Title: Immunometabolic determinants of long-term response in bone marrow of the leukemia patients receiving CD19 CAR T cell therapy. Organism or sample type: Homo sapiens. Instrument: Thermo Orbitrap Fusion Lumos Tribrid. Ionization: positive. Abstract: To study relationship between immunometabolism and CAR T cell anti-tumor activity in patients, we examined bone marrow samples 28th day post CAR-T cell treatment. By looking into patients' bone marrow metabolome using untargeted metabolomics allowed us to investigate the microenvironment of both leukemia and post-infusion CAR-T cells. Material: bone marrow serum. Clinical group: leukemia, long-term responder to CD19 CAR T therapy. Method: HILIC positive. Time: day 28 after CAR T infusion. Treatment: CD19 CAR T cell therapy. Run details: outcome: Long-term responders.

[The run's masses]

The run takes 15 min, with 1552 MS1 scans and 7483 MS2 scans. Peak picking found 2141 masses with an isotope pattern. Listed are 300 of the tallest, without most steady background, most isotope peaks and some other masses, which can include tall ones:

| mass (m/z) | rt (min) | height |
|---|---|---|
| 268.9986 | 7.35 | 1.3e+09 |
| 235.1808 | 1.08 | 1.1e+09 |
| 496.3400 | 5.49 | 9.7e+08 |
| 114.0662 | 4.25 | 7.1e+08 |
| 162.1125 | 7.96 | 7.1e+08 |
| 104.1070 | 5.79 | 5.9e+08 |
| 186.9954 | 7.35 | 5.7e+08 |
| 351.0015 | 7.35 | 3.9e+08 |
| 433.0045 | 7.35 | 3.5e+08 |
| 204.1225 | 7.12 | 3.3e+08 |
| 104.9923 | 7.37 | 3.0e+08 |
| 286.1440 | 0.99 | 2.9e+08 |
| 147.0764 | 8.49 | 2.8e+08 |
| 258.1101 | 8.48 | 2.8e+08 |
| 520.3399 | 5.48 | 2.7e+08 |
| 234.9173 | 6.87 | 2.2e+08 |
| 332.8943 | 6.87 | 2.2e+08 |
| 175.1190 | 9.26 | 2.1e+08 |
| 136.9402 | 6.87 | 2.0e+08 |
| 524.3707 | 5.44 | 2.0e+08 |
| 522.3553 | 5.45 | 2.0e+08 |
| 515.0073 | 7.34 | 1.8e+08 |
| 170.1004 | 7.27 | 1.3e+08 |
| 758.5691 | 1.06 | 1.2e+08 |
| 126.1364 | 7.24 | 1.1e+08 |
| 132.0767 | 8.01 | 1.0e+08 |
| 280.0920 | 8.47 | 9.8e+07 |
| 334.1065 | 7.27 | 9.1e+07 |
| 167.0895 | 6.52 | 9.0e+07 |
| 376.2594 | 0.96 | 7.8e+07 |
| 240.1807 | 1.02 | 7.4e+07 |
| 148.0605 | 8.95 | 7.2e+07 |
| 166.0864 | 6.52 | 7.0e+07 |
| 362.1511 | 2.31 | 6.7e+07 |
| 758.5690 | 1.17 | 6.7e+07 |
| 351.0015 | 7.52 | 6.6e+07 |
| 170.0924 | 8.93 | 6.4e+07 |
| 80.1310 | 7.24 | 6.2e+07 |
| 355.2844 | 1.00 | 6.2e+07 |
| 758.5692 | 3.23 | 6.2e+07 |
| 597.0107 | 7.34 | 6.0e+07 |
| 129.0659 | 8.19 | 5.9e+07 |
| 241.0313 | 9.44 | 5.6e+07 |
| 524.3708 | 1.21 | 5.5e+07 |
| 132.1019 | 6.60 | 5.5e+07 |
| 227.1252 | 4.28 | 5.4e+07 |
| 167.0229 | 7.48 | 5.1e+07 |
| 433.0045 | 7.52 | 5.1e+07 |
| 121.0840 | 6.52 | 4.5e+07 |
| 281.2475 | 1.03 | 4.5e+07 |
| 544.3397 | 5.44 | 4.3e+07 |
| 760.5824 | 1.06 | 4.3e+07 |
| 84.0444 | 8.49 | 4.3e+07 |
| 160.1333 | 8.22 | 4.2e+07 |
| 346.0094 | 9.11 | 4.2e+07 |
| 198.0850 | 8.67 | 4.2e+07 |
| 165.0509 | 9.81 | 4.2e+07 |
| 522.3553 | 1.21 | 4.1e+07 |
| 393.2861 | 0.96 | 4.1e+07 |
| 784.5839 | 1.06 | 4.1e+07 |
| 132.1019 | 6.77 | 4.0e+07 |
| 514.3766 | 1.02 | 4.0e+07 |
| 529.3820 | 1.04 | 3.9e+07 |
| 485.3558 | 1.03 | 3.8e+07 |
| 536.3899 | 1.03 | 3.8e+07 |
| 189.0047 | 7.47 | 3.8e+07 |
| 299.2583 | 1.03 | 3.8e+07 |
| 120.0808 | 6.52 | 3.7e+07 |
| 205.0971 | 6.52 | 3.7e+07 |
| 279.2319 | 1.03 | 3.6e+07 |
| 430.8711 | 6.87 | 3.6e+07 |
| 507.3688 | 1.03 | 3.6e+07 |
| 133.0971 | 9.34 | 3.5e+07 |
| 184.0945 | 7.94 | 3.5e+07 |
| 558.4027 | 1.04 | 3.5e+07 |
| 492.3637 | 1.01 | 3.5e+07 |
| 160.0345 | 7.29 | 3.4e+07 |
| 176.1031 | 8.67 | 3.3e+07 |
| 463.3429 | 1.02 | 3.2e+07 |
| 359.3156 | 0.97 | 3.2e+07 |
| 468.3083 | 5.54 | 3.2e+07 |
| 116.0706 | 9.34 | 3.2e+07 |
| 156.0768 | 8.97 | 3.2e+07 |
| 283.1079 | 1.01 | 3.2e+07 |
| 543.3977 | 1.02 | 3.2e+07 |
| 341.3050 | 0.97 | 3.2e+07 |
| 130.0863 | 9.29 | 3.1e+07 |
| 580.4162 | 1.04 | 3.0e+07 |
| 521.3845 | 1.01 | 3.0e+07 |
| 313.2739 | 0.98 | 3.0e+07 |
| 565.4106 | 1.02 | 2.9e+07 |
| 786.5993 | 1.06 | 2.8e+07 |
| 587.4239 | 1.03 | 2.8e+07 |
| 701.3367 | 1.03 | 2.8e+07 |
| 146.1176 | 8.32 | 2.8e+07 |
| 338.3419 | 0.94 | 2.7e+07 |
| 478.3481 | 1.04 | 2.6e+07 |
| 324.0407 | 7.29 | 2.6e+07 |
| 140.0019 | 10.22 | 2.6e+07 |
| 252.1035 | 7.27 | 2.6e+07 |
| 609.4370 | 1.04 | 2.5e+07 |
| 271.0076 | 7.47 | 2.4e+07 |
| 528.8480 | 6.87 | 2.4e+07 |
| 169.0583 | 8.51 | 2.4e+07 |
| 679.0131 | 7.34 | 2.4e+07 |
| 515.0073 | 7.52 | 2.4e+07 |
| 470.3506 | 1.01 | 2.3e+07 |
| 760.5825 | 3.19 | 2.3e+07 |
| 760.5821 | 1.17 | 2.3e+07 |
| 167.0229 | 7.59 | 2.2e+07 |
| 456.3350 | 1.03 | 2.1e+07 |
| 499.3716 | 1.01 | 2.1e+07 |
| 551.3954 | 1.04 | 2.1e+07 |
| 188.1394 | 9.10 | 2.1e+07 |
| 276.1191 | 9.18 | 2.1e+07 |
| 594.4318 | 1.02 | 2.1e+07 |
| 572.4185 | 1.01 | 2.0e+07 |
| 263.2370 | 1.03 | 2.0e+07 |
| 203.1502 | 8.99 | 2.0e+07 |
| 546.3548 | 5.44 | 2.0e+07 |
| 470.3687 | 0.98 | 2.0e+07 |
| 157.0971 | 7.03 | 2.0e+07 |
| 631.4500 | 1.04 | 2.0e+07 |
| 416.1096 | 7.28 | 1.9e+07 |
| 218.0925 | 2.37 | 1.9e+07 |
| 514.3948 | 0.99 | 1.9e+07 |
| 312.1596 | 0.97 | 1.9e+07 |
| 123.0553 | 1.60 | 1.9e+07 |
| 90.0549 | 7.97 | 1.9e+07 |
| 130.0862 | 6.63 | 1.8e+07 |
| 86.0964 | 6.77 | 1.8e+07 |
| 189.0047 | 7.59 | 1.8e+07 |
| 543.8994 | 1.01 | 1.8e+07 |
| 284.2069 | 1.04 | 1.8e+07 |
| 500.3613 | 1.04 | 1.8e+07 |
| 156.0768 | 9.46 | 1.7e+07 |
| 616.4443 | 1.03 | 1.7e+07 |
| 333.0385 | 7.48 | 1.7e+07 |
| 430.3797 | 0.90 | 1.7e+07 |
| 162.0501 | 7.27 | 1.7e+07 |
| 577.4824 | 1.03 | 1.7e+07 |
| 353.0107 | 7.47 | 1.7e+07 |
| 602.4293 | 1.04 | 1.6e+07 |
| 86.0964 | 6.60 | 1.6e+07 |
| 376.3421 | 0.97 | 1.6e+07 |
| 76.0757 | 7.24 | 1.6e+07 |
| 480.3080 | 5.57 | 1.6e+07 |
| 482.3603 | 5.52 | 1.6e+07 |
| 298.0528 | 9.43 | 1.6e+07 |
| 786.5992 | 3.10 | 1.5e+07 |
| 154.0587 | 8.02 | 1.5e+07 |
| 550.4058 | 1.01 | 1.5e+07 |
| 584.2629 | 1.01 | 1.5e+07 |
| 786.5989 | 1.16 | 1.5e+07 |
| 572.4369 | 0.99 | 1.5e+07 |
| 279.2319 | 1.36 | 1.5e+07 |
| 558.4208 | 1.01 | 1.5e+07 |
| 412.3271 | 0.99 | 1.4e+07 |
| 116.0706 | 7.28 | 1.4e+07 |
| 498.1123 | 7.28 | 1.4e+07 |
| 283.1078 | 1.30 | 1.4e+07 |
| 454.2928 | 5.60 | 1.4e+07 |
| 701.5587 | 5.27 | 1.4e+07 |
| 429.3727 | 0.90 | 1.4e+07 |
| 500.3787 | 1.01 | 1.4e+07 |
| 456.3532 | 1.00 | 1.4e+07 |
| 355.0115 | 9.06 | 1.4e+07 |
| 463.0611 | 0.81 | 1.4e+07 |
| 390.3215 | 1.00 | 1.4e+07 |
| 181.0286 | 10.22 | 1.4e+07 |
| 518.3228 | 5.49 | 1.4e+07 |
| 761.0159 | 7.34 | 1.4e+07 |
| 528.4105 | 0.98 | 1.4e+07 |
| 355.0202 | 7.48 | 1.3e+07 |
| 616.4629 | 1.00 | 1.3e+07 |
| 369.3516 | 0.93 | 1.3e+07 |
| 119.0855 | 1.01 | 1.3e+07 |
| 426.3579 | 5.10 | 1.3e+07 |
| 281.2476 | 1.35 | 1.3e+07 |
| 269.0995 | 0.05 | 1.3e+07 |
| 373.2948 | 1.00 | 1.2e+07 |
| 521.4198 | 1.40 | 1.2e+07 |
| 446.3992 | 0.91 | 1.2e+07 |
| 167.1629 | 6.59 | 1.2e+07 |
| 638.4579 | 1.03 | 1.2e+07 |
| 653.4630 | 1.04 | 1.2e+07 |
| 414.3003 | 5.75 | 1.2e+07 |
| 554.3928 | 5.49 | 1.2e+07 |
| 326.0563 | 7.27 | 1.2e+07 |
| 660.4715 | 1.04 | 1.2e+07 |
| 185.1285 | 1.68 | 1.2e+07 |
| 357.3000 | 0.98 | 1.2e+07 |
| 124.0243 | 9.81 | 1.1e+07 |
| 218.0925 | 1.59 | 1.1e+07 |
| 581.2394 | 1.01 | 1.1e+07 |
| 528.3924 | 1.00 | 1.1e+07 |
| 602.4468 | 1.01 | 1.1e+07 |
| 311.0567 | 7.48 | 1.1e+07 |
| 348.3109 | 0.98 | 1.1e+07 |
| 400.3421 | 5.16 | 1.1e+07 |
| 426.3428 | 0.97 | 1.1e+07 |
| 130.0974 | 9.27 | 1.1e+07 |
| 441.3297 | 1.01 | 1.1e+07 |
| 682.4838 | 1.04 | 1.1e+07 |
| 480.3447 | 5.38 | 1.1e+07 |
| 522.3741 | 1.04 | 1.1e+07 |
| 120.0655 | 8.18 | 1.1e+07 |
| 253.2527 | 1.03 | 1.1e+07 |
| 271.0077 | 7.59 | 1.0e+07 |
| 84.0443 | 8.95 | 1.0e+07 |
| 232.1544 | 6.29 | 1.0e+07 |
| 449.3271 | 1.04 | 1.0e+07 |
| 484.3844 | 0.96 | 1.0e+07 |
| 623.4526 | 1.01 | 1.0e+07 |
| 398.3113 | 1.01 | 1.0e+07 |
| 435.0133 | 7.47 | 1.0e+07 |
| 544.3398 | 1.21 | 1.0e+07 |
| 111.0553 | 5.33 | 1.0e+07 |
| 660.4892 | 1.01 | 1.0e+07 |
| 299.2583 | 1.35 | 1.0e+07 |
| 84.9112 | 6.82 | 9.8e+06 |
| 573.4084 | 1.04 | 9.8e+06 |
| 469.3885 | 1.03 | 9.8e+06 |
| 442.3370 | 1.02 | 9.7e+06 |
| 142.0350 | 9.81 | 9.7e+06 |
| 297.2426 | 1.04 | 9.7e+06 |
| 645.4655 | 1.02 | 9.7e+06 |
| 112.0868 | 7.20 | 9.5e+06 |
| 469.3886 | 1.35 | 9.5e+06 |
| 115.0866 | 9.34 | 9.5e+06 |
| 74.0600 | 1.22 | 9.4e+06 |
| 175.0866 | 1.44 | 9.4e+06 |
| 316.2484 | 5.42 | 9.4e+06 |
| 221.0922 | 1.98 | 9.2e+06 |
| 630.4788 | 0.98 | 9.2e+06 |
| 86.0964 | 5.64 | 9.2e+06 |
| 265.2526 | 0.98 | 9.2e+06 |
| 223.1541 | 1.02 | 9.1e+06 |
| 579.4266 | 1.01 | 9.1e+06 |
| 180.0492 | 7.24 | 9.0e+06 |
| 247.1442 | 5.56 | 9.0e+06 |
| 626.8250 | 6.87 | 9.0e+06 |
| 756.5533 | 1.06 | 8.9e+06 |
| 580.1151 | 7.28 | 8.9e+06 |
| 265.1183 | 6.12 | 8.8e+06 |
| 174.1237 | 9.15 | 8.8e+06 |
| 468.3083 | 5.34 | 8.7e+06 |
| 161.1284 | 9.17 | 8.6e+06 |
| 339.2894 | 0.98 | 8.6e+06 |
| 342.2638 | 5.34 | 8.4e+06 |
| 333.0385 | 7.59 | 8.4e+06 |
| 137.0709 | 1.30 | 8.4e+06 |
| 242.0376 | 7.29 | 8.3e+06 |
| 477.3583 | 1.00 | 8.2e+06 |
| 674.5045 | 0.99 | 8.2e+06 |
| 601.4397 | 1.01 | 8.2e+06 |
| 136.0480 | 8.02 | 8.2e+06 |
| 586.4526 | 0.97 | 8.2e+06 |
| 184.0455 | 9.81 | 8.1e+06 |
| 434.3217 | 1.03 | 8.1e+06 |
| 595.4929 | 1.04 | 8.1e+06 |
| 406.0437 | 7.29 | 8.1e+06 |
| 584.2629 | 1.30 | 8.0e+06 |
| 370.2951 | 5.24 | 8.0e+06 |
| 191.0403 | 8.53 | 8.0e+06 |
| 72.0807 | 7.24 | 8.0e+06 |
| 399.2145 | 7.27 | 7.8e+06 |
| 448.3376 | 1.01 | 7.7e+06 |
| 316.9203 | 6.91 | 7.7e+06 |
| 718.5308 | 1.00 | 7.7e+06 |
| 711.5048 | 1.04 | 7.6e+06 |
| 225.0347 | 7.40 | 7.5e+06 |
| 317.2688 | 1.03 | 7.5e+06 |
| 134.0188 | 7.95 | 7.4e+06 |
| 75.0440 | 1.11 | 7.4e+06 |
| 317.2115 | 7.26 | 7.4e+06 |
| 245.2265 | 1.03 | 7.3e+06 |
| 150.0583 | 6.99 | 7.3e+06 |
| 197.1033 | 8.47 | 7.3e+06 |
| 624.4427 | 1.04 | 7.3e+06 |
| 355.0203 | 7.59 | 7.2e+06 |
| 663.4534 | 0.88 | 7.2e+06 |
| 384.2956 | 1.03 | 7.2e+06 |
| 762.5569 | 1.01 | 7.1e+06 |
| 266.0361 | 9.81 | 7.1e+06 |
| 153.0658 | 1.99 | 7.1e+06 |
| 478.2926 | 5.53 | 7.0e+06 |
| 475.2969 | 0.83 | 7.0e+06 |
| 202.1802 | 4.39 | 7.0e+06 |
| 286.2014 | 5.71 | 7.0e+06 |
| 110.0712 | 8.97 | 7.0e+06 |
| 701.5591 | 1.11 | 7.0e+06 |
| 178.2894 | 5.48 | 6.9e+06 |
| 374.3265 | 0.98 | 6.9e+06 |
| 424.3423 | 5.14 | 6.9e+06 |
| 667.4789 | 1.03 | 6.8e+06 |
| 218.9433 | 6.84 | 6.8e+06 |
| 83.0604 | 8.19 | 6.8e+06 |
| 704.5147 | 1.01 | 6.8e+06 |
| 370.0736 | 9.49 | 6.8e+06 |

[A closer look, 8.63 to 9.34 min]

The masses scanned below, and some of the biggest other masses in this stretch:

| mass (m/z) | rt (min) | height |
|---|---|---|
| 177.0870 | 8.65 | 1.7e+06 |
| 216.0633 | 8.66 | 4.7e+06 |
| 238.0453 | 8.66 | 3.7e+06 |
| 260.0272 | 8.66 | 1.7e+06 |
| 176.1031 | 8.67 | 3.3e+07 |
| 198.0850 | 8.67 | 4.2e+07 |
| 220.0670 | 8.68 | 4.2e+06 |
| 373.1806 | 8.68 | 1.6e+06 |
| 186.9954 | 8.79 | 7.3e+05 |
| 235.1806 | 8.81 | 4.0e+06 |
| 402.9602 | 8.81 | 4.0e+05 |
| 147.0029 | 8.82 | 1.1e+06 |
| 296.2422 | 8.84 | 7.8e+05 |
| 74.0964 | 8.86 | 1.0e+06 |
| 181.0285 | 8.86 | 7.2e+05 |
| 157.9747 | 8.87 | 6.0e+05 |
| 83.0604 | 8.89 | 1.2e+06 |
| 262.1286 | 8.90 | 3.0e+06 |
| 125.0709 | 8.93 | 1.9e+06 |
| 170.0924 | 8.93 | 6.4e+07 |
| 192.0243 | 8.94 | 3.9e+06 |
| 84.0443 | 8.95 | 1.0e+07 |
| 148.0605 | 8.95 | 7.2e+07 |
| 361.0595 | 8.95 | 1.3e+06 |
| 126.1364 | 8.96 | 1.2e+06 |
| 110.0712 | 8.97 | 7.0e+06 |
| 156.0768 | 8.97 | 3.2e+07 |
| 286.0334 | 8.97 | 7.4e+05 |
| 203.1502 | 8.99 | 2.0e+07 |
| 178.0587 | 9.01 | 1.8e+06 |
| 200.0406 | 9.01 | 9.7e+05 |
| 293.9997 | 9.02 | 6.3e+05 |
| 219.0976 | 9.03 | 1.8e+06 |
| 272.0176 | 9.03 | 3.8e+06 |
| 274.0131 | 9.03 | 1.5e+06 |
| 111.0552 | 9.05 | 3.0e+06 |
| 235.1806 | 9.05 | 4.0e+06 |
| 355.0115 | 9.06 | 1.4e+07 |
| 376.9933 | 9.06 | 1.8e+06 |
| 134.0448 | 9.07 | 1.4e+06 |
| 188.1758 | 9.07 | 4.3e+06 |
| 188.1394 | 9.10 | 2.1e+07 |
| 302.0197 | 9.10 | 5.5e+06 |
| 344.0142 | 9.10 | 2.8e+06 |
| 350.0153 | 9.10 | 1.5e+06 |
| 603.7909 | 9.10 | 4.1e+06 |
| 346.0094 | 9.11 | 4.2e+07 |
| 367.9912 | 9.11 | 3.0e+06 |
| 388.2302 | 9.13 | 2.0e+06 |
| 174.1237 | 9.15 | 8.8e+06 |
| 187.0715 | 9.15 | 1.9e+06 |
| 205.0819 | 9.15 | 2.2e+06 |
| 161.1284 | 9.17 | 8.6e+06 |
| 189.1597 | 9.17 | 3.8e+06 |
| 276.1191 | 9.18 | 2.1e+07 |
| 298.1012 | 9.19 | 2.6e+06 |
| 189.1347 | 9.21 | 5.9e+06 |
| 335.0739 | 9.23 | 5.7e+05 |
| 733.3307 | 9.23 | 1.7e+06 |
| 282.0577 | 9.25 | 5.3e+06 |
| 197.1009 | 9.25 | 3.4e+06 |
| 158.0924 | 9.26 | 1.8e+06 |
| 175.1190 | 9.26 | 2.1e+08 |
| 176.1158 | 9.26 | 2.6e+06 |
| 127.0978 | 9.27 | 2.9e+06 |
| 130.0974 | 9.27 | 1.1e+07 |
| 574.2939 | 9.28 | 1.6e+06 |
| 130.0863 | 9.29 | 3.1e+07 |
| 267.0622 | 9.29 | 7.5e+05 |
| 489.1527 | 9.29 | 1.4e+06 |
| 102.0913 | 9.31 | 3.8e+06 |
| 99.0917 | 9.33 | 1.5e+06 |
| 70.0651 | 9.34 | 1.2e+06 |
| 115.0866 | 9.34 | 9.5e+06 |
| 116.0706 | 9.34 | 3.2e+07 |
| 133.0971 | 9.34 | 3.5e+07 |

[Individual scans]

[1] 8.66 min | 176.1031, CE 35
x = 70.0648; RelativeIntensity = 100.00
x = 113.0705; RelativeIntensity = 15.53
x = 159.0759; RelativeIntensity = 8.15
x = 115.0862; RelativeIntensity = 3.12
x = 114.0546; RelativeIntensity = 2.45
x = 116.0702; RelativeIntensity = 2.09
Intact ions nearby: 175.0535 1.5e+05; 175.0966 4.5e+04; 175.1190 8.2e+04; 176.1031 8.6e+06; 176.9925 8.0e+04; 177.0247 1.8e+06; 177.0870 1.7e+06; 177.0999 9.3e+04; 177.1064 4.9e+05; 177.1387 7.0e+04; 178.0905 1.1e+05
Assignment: [M+H]+ of Citrulline (C6H13N3O3); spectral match. NC(=O)NCCCC(N)C(=O)O No standard was run, so an isomer is possible. Belongs to Organic acids and derivatives / Carboxylic acids and derivatives.
Peaks: m/z 70.0648 C4H8N+ (loss of C2H6N2O3); m/z 113.0705 C5H9N2O+ (loss of CH5NO2); m/z 114.0546 C5H8NO2+ (loss of CH6N2O); m/z 116.0702 C5H10NO2+ from *CCCC(N)C(=O)O; m/z 159.0759 C6H11N2O3+ (loss of NH3)

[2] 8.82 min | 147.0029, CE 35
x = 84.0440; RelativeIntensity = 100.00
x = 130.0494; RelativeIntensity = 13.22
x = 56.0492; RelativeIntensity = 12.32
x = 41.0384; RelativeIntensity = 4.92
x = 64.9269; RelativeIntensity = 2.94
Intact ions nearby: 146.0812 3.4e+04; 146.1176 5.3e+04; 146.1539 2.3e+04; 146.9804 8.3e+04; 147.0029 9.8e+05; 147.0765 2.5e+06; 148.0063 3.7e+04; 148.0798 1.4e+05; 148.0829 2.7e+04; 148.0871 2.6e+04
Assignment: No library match. No formula scored well. The spectrum may be mixed.

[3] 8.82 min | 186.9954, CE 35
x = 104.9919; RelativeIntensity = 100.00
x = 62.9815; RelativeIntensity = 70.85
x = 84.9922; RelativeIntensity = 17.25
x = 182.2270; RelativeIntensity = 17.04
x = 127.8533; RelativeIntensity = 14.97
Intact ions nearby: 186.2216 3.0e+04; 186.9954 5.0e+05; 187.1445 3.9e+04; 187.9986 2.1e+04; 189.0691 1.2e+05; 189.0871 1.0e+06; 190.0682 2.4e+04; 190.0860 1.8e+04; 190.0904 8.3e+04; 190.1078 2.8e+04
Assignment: Probably not a sample metabolite as such: salt cluster ion, C4H6O4Na3+. A better scan would help confirm this. Estimated probability 0.95.

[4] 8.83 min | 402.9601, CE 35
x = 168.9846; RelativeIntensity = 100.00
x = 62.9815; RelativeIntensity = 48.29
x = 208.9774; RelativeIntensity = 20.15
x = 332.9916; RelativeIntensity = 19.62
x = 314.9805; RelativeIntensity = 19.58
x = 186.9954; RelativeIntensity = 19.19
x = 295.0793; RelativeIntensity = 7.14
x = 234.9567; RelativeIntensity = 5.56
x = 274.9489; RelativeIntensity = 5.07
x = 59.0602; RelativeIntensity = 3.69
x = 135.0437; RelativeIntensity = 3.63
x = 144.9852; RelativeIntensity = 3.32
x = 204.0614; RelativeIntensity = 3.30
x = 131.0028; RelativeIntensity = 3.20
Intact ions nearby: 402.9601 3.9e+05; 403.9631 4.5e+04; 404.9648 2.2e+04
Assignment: Reads as inorganic or metal-containing ion. Estimated probability 0.80.

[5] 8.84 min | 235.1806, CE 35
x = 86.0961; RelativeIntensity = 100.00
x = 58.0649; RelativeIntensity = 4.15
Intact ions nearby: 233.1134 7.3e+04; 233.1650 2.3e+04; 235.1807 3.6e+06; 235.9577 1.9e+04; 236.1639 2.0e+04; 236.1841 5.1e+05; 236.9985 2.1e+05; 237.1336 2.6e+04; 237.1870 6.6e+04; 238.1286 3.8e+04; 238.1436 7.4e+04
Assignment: Ion C14H23N2O+, likely [M+H]+ of C14H22N2O; structure open. Estimated probability 0.99.
Peaks: m/z 58.0649 C3H8N+ (loss of C11H15NO); m/z 86.0961 C5H12N+ (loss of C9H11NO)

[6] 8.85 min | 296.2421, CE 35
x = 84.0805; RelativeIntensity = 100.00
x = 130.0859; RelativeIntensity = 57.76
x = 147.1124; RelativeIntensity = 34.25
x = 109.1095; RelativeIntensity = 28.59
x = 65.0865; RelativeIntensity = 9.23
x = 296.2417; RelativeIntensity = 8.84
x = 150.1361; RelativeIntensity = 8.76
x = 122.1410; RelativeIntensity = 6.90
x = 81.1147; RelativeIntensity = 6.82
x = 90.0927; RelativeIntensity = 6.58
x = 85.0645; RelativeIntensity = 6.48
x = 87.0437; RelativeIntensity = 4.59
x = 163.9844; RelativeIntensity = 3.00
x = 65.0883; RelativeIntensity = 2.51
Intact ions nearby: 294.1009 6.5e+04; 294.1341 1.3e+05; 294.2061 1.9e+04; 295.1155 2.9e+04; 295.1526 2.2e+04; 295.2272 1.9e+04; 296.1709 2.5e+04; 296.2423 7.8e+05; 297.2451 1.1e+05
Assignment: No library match. No formula scored well. Low-mass fragments fit 85.0645 C5H9O+, 84.0805 C5H10N+.

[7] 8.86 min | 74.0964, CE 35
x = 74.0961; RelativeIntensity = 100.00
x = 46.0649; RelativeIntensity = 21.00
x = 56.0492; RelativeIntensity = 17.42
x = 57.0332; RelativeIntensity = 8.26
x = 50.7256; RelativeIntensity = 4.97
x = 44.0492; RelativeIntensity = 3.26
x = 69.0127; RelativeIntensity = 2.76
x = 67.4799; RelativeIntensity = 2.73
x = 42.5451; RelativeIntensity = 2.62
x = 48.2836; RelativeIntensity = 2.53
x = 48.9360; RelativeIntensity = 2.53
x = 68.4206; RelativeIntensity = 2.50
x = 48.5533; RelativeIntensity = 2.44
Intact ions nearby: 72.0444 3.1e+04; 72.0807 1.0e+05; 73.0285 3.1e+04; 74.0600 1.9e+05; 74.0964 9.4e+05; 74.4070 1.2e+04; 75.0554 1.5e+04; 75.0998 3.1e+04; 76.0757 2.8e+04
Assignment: The ion is C4H12N+.

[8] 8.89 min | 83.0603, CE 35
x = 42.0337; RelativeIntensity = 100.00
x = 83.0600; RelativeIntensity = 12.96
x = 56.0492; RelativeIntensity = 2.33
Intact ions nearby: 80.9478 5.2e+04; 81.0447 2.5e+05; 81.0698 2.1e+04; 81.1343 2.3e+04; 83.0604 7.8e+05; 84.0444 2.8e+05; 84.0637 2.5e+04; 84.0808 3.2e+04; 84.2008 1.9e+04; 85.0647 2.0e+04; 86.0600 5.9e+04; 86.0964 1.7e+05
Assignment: The ion is C4H7N2+. Estimated probability 0.99.
Peaks: m/z 42.0337 C2H4N+ (loss of C2H3N); m/z 83.0600 precursor

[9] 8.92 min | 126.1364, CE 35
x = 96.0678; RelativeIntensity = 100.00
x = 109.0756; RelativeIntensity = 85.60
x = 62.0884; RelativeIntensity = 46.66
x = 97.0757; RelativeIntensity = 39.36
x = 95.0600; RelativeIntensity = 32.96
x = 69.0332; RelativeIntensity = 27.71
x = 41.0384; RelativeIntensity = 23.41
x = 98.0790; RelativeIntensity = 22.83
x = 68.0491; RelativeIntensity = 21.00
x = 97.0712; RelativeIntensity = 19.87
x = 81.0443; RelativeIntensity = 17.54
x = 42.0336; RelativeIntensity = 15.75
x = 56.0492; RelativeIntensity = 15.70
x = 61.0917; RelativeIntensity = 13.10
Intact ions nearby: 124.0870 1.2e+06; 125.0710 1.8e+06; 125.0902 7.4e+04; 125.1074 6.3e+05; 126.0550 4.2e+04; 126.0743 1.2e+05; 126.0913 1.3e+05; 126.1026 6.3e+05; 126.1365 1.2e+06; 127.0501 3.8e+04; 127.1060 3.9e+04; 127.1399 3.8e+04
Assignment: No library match. No formula scored well.

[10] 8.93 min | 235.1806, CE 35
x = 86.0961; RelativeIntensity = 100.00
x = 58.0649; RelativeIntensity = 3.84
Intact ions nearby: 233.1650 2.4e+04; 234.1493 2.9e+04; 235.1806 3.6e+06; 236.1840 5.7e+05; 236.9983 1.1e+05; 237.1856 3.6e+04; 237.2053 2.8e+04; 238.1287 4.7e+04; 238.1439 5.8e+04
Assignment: Ion C14H23N2O+, likely [M+H]+ of C14H22N2O; structure open. Estimated probability 0.99.
Peaks: m/z 86.0961 C5H12N+ (loss of C9H11NO)

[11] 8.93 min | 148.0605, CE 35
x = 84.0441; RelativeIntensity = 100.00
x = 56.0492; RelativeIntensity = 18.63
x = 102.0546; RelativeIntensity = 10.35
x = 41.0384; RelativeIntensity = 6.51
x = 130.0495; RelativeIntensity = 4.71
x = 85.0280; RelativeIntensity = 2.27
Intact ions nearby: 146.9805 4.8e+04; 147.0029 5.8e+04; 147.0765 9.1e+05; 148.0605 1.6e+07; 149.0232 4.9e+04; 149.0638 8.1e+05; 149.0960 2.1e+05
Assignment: [M+H]+, C5H9NO4, NC(CCC(=O)O)C(=O)O, glutamic acid [level 2]. Belongs to Organic acids and derivatives > Carboxylic acids and derivatives.
Peaks: m/z 41.0384 C3H5+ (loss of C2H5NO4); m/z 56.0492 C3H6N+ (loss of C2H4O4); m/z 84.0441 C4H6NO+ (loss of CH2O2 + H2O); m/z 85.0280 C4H5O2+ (loss of CH5NO2); m/z 102.0546 C4H8NO2+ (loss of CH2O2)

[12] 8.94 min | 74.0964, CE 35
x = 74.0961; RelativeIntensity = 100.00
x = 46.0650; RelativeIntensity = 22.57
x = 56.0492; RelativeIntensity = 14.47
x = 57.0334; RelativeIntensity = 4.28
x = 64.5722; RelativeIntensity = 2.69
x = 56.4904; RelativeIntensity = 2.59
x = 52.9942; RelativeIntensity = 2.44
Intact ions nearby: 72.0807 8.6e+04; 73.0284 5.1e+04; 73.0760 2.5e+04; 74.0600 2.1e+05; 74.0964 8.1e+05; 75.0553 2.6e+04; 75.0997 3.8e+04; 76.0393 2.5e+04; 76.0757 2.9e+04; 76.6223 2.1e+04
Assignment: The ion is C4H12N+.

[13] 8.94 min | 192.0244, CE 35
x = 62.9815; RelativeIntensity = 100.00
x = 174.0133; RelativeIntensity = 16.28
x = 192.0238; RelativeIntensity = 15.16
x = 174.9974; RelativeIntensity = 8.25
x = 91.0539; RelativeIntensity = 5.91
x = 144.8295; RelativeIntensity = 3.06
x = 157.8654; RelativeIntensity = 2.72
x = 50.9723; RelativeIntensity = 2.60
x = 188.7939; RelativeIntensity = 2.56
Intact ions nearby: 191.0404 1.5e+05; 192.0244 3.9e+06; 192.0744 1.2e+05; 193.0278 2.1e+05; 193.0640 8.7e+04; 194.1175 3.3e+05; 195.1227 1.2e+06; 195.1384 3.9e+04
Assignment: Comes out with scan 11, and the two masses fit one molecule, C5H9NO4, as [M+H]+ there and [M+2Na-H]+ here. Without that clue: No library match. No formula scored well. Losses from the precursor: H2O to 174.0133, C5H7NO3 to 62.9815.

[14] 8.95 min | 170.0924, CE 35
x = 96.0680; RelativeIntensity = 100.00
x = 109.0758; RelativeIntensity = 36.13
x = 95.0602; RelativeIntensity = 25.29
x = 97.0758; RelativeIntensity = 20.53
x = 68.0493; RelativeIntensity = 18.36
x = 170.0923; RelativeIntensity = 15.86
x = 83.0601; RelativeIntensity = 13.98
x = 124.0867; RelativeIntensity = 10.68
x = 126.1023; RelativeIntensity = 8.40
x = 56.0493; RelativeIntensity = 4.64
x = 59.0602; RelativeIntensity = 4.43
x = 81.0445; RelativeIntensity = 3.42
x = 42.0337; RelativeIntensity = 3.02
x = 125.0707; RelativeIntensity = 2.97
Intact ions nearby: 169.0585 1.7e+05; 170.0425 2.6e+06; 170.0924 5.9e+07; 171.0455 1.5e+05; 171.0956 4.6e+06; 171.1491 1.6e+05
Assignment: [M+H]+ of C7H11N3O2, probably 3-methylhistidine, Cn1cncc1CC(N)C(=O)O. Estimated probability 0.74. Class: Carboxylic acids and derivatives.
Ranked candidates for C7H11N3O2 [M+H]+: 3-methylhistidine, Cn1cncc1CC(N)C(=O)O: 0.74; 1-Methyl-L-histidine, Cn1cnc(CC(N)C(=O)O)c1: 0.05; other: 0.21
Peaks: m/z 56.0493 C3H6N+ (loss of C4H6N2O2); m/z 59.0602 C2H7N2+ (loss of C5H5NO2); m/z 68.0493 C4H6N+ (loss of C3H6N2O2); m/z 83.0601 C4H7N2+ from *c1cncn1C; m/z 95.0602 C5H7N2+ from *Cc1cncn1C; m/z 97.0758 C5H9N2+ from *Cc1cncn1C; m/z 109.0758 C6H9N2+ (loss of CH3NO2); m/z 124.0867 C6H10N3+ (loss of CH2O2); m/z 126.1023 C6H12N3+ (loss of CO2); m/z 170.0923 precursor

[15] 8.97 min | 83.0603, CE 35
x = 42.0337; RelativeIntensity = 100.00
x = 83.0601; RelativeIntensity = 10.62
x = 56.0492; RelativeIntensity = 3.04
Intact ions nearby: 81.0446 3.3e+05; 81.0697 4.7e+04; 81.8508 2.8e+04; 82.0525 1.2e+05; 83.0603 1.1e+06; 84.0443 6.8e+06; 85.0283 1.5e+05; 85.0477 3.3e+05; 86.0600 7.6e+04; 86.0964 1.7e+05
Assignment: The ion is C4H7N2+. Estimated probability 0.99.
Peaks: m/z 42.0337 C2H4N+ (loss of C2H3N); m/z 83.0601 precursor

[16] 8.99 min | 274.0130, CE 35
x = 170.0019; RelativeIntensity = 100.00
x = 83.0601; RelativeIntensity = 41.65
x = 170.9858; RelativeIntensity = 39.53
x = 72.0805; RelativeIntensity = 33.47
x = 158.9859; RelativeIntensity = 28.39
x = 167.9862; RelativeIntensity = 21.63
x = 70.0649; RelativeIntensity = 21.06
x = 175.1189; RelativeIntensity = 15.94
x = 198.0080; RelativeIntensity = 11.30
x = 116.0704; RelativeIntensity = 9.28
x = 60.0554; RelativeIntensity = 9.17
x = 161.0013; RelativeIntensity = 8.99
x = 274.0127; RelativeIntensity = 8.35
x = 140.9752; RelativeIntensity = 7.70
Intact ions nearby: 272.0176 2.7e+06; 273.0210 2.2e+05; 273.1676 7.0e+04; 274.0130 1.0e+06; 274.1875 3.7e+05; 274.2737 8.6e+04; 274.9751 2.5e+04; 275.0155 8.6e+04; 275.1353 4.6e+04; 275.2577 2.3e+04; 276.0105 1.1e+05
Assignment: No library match. No formula scored well. Low-mass fragments fit 83.0601 C4H7N2+, 72.0805 C4H10N+, 70.0649 C4H8N+.

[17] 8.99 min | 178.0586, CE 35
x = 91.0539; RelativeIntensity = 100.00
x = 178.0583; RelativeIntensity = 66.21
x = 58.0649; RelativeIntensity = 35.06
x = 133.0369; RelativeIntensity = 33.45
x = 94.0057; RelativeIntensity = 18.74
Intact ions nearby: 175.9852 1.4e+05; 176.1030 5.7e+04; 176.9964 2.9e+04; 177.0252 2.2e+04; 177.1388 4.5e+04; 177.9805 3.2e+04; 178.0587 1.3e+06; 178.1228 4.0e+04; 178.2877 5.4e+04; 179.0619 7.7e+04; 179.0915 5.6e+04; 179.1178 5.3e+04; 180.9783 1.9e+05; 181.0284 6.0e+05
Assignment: The ion is C6H9N3NaO2+. A better scan would help confirm this.

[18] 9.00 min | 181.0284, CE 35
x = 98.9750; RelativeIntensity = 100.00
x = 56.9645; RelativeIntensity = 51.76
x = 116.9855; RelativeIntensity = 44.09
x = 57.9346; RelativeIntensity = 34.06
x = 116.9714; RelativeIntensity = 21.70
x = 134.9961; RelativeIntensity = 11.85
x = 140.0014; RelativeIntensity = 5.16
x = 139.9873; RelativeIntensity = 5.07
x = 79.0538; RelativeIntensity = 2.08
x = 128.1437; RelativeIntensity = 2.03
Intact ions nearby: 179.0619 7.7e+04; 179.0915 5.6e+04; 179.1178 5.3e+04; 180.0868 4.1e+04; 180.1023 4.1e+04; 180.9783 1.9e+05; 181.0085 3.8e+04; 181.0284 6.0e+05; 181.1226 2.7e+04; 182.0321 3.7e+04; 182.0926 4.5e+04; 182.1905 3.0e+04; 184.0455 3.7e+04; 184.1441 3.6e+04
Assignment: Reads as inorganic or metal-containing ion. Estimated probability 0.80.

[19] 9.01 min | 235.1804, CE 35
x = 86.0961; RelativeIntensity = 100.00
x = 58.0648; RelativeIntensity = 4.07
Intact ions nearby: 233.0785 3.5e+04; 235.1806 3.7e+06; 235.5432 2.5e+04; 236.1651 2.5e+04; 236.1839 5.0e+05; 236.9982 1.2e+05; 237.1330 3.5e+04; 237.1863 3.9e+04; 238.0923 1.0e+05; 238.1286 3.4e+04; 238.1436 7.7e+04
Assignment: Ion C14H23N2O+, likely [M+H]+ of C14H22N2O; structure open. Estimated probability 0.99.
Peaks: m/z 58.0648 C3H8N+ (loss of C11H15NO); m/z 86.0961 C5H12N+ (loss of C9H11NO)

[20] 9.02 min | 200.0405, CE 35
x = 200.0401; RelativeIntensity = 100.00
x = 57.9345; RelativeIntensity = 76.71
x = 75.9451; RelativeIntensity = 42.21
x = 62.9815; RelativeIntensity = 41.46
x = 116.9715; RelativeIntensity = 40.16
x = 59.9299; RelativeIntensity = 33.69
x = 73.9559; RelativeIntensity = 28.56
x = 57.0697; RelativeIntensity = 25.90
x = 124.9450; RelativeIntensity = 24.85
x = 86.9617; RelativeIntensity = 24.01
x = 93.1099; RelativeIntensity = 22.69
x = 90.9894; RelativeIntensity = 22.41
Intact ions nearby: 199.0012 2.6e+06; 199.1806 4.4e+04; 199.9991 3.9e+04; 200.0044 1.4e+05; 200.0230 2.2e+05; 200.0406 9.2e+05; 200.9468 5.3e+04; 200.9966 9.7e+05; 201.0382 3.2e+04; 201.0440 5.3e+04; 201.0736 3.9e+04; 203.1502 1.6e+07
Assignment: Reads as inorganic or metal-containing ion. Estimated probability 0.65.

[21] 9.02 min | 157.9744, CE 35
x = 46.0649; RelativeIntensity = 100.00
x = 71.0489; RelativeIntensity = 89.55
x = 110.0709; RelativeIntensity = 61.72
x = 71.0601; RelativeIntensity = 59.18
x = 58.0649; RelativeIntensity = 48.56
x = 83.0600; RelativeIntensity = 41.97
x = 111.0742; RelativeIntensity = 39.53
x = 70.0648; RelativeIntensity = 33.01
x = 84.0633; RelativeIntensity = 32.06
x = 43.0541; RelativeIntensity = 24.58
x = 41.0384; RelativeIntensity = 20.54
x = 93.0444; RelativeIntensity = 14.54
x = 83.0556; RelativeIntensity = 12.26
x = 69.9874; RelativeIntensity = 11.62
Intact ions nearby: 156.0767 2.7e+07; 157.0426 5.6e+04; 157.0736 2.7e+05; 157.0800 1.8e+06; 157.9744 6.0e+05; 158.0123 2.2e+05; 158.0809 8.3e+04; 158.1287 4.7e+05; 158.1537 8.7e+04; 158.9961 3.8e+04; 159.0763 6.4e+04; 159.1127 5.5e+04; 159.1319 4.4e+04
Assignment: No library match. No formula scored well. The spectrum may be mixed.

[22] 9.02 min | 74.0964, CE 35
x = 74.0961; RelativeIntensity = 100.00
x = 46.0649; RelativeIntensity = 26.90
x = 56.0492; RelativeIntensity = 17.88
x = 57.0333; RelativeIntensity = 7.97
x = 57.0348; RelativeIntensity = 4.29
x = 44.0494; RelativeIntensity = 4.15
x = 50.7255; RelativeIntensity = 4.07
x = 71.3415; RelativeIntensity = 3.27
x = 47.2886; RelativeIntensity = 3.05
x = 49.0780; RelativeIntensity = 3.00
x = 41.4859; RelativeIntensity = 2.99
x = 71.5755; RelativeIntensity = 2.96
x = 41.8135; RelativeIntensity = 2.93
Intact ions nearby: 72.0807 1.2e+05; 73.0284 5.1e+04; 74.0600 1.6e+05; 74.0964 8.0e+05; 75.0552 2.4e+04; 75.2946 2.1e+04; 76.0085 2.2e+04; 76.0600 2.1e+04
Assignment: The ion is C4H12N+.

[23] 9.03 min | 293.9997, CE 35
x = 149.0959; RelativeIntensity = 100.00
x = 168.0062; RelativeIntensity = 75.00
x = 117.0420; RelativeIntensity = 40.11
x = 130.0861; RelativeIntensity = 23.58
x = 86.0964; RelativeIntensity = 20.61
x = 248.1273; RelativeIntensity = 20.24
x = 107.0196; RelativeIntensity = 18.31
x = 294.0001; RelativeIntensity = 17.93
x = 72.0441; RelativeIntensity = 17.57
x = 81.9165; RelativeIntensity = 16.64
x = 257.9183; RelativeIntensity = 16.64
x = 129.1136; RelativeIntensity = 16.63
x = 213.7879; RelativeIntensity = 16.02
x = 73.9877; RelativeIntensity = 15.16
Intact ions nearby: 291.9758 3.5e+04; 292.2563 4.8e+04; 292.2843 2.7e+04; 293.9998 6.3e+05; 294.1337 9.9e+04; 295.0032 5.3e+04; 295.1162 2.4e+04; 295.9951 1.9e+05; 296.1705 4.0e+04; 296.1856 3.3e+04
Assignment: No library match. No formula scored well. Low-mass fragments fit 86.0964 C5H12N+, 72.0441 C3H6NO+.

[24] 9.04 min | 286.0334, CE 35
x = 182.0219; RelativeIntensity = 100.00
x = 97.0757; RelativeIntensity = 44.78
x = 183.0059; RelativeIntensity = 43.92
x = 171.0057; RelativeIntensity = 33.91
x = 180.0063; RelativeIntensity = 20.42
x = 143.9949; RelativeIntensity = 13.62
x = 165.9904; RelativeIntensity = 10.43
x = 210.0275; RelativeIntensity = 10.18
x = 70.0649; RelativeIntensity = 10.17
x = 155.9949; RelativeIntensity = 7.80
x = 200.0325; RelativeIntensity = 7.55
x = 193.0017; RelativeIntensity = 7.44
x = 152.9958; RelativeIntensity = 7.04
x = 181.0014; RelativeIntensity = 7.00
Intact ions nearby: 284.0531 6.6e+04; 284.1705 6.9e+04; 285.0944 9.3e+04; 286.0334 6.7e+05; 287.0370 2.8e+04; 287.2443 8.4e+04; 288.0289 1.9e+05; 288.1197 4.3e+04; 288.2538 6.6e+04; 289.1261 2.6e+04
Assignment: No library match. No formula scored well. Low-mass fragments fit 70.0649 C4H8N+.

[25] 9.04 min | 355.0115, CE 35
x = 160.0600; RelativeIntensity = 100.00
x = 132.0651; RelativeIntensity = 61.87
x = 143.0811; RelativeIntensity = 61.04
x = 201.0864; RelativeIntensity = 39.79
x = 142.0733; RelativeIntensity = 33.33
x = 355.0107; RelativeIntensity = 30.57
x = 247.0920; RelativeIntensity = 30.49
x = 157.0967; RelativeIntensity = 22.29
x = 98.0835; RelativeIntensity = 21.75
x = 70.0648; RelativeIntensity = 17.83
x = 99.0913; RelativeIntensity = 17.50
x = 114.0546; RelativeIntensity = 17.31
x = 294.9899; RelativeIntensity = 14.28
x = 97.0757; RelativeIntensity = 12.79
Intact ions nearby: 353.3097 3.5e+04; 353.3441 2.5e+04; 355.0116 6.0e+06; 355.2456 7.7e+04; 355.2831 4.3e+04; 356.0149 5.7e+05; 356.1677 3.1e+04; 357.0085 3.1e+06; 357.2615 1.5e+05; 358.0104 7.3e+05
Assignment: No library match. No formula scored well. Losses from the precursor: C2H4O2 to 294.9899. Low-mass fragments fit 143.0811 C6H11N2O2+, 132.0651 C5H10NO3+, 114.0546 C5H8NO2+, 99.0913 C5H11N2+, 97.0757 C5H9N2+, 70.0648 C4H8N+.

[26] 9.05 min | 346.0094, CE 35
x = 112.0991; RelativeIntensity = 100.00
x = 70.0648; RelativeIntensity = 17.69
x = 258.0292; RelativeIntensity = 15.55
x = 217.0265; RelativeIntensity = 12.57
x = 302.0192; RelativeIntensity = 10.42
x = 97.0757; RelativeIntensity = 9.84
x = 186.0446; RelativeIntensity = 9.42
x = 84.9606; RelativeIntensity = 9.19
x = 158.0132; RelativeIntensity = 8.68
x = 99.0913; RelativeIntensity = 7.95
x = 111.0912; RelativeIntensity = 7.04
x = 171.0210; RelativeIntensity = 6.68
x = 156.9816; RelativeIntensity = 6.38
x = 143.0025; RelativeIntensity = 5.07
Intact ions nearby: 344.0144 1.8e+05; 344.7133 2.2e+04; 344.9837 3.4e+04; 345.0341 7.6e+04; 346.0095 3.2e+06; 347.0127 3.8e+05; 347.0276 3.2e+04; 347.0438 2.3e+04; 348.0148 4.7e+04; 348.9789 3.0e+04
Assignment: Reads as metal adduct ion. Estimated probability 0.73.

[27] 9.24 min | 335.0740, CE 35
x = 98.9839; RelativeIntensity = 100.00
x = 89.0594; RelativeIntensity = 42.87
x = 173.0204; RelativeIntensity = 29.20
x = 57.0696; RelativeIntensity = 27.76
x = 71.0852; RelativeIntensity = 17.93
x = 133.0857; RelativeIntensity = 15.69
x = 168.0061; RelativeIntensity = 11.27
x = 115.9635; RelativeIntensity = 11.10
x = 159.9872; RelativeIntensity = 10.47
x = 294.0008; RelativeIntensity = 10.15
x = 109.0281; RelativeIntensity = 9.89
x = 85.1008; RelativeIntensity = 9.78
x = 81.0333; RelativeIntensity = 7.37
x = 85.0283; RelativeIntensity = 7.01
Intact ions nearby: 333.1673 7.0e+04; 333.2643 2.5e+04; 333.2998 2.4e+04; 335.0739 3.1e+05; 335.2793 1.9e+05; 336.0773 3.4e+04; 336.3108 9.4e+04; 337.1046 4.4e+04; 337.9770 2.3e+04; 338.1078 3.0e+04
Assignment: Ion formula probably C9H20O11P+. Estimated probability 0.54.
Ranked candidates for C9H19O11P [M+H]+: Glycerylphosphoinositol, O=P(O)(OCC(O)CO)OC1C(O)C(O)C(O)C(O)C1O: 0.29; O=P(O)(O)OCC(CO)OC1OC(CO)C(O)C(O)C1O: 0.08; O=P(O)(O)OCC(O)COC1C(CO)OC(O)C(O)C1O: 0.04; other: 0.59
Peaks: m/z 57.0696 C4H9+; m/z 71.0852 C5H11+; m/z 81.0333 C5H5O+; m/z 85.0283 C4H5O2+; m/z 85.1008 C6H13+; m/z 89.0594 C4H9O2+; m/z 98.9839 H4O4P+; m/z 109.0281 C6H5O2+; m/z 133.0857 C6H13O3+; m/z 173.0204 C3H10O6P+ (loss of C6H10O5)

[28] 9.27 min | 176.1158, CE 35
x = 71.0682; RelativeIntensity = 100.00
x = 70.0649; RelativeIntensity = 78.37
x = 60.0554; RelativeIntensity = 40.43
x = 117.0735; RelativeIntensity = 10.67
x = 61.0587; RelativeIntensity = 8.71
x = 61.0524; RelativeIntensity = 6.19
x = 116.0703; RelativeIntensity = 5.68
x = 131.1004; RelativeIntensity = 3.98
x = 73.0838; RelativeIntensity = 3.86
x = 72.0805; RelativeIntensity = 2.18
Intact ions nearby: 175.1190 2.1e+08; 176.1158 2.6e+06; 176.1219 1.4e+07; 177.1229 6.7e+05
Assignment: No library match. No formula scored well. Low-mass fragments fit 116.0703 C5H10NO2+, 70.0649 C4H8N+. The spectrum may be mixed.

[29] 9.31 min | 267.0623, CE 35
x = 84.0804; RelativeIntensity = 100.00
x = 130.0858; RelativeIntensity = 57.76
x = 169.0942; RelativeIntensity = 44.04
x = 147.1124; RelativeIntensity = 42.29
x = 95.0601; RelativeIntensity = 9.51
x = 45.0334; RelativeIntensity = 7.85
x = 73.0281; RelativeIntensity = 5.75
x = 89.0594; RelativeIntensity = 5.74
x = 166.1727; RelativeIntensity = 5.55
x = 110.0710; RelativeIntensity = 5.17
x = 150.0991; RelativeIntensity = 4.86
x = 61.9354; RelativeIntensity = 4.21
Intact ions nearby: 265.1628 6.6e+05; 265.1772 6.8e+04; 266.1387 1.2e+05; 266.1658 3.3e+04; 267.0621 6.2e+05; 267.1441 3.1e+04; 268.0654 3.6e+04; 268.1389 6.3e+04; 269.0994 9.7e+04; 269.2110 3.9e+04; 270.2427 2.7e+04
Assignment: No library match. No formula scored well. Low-mass fragments fit 147.1124 C6H15N2O2+, 130.0858 C6H12NO2+, 110.0710 C5H8N3+, 95.0601 C5H7N2+, 89.0594 C4H9O2+, 84.0804 C5H10N+, 73.0281 C3H5O2+, 45.0334 C2H5O+.

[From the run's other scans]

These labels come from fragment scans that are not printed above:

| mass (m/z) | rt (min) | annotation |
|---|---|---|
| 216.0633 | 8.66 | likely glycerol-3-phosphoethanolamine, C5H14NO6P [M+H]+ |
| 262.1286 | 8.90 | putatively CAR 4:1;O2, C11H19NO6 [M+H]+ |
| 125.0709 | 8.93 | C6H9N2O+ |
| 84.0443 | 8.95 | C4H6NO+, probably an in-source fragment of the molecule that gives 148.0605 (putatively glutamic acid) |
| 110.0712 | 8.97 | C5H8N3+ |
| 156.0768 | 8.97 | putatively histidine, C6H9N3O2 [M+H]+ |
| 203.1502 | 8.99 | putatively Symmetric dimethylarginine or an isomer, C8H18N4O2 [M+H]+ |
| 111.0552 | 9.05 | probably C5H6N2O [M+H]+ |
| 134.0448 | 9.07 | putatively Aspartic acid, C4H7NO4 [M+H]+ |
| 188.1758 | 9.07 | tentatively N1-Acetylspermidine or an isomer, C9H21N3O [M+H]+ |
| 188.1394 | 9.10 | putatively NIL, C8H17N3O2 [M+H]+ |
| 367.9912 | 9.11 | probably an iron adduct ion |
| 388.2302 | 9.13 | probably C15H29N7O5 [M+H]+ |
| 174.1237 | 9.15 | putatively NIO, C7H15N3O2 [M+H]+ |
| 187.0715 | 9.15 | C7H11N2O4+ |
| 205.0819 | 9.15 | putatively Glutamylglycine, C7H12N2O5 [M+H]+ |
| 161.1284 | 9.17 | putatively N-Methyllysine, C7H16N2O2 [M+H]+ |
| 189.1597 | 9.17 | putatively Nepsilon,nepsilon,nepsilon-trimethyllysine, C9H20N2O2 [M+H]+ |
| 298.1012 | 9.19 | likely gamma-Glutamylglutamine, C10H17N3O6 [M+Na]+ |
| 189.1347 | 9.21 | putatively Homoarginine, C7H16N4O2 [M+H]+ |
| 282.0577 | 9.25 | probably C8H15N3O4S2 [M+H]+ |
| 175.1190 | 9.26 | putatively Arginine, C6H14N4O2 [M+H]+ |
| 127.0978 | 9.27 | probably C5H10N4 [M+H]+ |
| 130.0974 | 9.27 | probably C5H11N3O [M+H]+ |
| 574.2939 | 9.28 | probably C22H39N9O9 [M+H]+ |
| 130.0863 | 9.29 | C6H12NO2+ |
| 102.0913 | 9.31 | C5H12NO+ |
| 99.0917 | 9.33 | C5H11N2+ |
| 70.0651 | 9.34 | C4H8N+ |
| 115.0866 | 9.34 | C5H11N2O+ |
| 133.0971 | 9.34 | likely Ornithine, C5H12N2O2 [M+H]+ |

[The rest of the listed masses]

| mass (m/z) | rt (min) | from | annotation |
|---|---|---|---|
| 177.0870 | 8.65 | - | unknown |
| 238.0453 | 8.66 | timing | probably [M+Na]+ of the molecule that gives 216.0633 (likely glycerol-3-phosphoethanolamine) |
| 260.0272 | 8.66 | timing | probably [M+2Na-H]+ of the molecule that gives 216.0633 (likely glycerol-3-phosphoethanolamine) |
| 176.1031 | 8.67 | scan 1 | putatively Citrulline, C6H13N3O3 [M+H]+ |
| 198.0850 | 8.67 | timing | probably [M+Na]+ of the molecule that gives 176.1031 (putatively Citrulline) |
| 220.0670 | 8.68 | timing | probably [M+2Na-H]+ of the molecule that gives 176.1031 (putatively Citrulline) |
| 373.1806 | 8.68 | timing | probably [2M+Na]+ of the molecule that gives 176.1031 (putatively Citrulline) |
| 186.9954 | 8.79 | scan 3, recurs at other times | probably a salt cluster ion (perhaps background, or a peak's tail) |
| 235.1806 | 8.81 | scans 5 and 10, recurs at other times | probably C14H22N2O [M+H]+ (perhaps background, or a peak's tail) |
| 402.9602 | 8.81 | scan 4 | probably an inorganic or metal-containing ion |
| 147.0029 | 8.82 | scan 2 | unknown |
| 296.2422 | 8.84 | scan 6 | unknown |
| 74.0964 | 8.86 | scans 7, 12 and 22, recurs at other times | probably C4H12N+ (perhaps background, or a peak's tail) |
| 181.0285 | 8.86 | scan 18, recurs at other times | probably an inorganic or metal-containing ion (perhaps background, or a peak's tail) |
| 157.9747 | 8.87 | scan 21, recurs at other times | unknown (perhaps background, or a peak's tail) |
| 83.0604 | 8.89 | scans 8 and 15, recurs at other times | C4H7N2+ (perhaps background, or a peak's tail) |
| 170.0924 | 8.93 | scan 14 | likely 3-methylhistidine, C7H11N3O2 [M+H]+ |
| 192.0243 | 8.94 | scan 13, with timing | probably [M+2Na-H]+ of the molecule that gives 148.0605 (putatively glutamic acid) |
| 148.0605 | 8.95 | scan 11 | putatively glutamic acid, C5H9NO4 [M+H]+ |
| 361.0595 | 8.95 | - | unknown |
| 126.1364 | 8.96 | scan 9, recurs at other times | unknown (perhaps background, or a peak's tail) |
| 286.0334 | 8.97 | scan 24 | unknown |
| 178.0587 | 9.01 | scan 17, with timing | probably [M+Na]+ of the molecule that gives 156.0768 (putatively histidine) |
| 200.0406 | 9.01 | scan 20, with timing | probably [M+2Na-H]+ of the molecule that gives 156.0768 (putatively histidine) |
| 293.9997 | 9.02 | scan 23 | unknown |
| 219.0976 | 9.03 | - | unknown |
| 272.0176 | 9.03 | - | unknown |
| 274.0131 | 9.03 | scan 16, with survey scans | probably an isotope peak of 272.0176 |
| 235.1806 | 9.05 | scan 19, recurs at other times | probably C14H22N2O [M+H]+ (perhaps background, or a peak's tail) |
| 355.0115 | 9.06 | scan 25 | unknown |
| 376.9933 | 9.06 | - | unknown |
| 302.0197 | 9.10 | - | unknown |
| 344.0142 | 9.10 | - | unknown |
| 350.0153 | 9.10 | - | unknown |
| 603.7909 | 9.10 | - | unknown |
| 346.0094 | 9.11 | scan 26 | probably a metal adduct ion |
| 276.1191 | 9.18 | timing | probably [M+H]+ of the molecule that gives 298.1012 (likely gamma-Glutamylglutamine) |
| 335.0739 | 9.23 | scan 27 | tentatively C9H20O11P+ |
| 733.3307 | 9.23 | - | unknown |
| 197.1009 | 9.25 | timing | probably [M+Na]+ of the molecule that gives 175.1190 (putatively Arginine) |
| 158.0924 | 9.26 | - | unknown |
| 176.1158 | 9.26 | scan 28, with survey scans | probably an isotope peak of 175.1190 |
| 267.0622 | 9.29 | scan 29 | unknown |
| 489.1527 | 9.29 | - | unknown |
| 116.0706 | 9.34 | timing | probably [M+H-NH3]+ of the molecule that gives 133.0971 (likely Ornithine) |

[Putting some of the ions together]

- At 8.66 min, 3 masses probably come from one molecule, likely glycerol-3-phosphoethanolamine (C5H14NO6P): 216.0633 [M+H]+, 238.0453 [M+Na]+ and 260.0272 [M+2Na-H]+.
- At 8.67 min, 4 masses probably come from one molecule, putatively Citrulline (C6H13N3O3): 176.1031 [M+H]+, 198.0850 [M+Na]+, 220.0670 [M+2Na-H]+ and 373.1806 [2M+Na]+.
- At 8.95 min, 3 masses probably come from one molecule, putatively glutamic acid (C5H9NO4): 148.0605 [M+H]+, 192.0243 [M+2Na-H]+ and 84.0443 fragment.
- At 8.97 min, 3 masses probably come from one molecule, putatively histidine (C6H9N3O2): 156.0768 [M+H]+, 178.0587 [M+Na]+ and 200.0406 [M+2Na-H]+.
- At 9.19 min, 2 masses probably come from one molecule, likely gamma-Glutamylglutamine (C10H17N3O6): 298.1012 [M+Na]+ and 276.1191 [M+H]+.
- At 9.26 min, 2 masses probably come from one molecule, putatively Arginine (C6H14N4O2): 175.1190 [M+H]+ and 197.1009 [M+Na]+.
- At 9.34 min, 2 masses probably come from one molecule, likely Ornithine (C5H12N2O2): 133.0971 [M+H]+ and 116.0706 [M+H-NH3]+.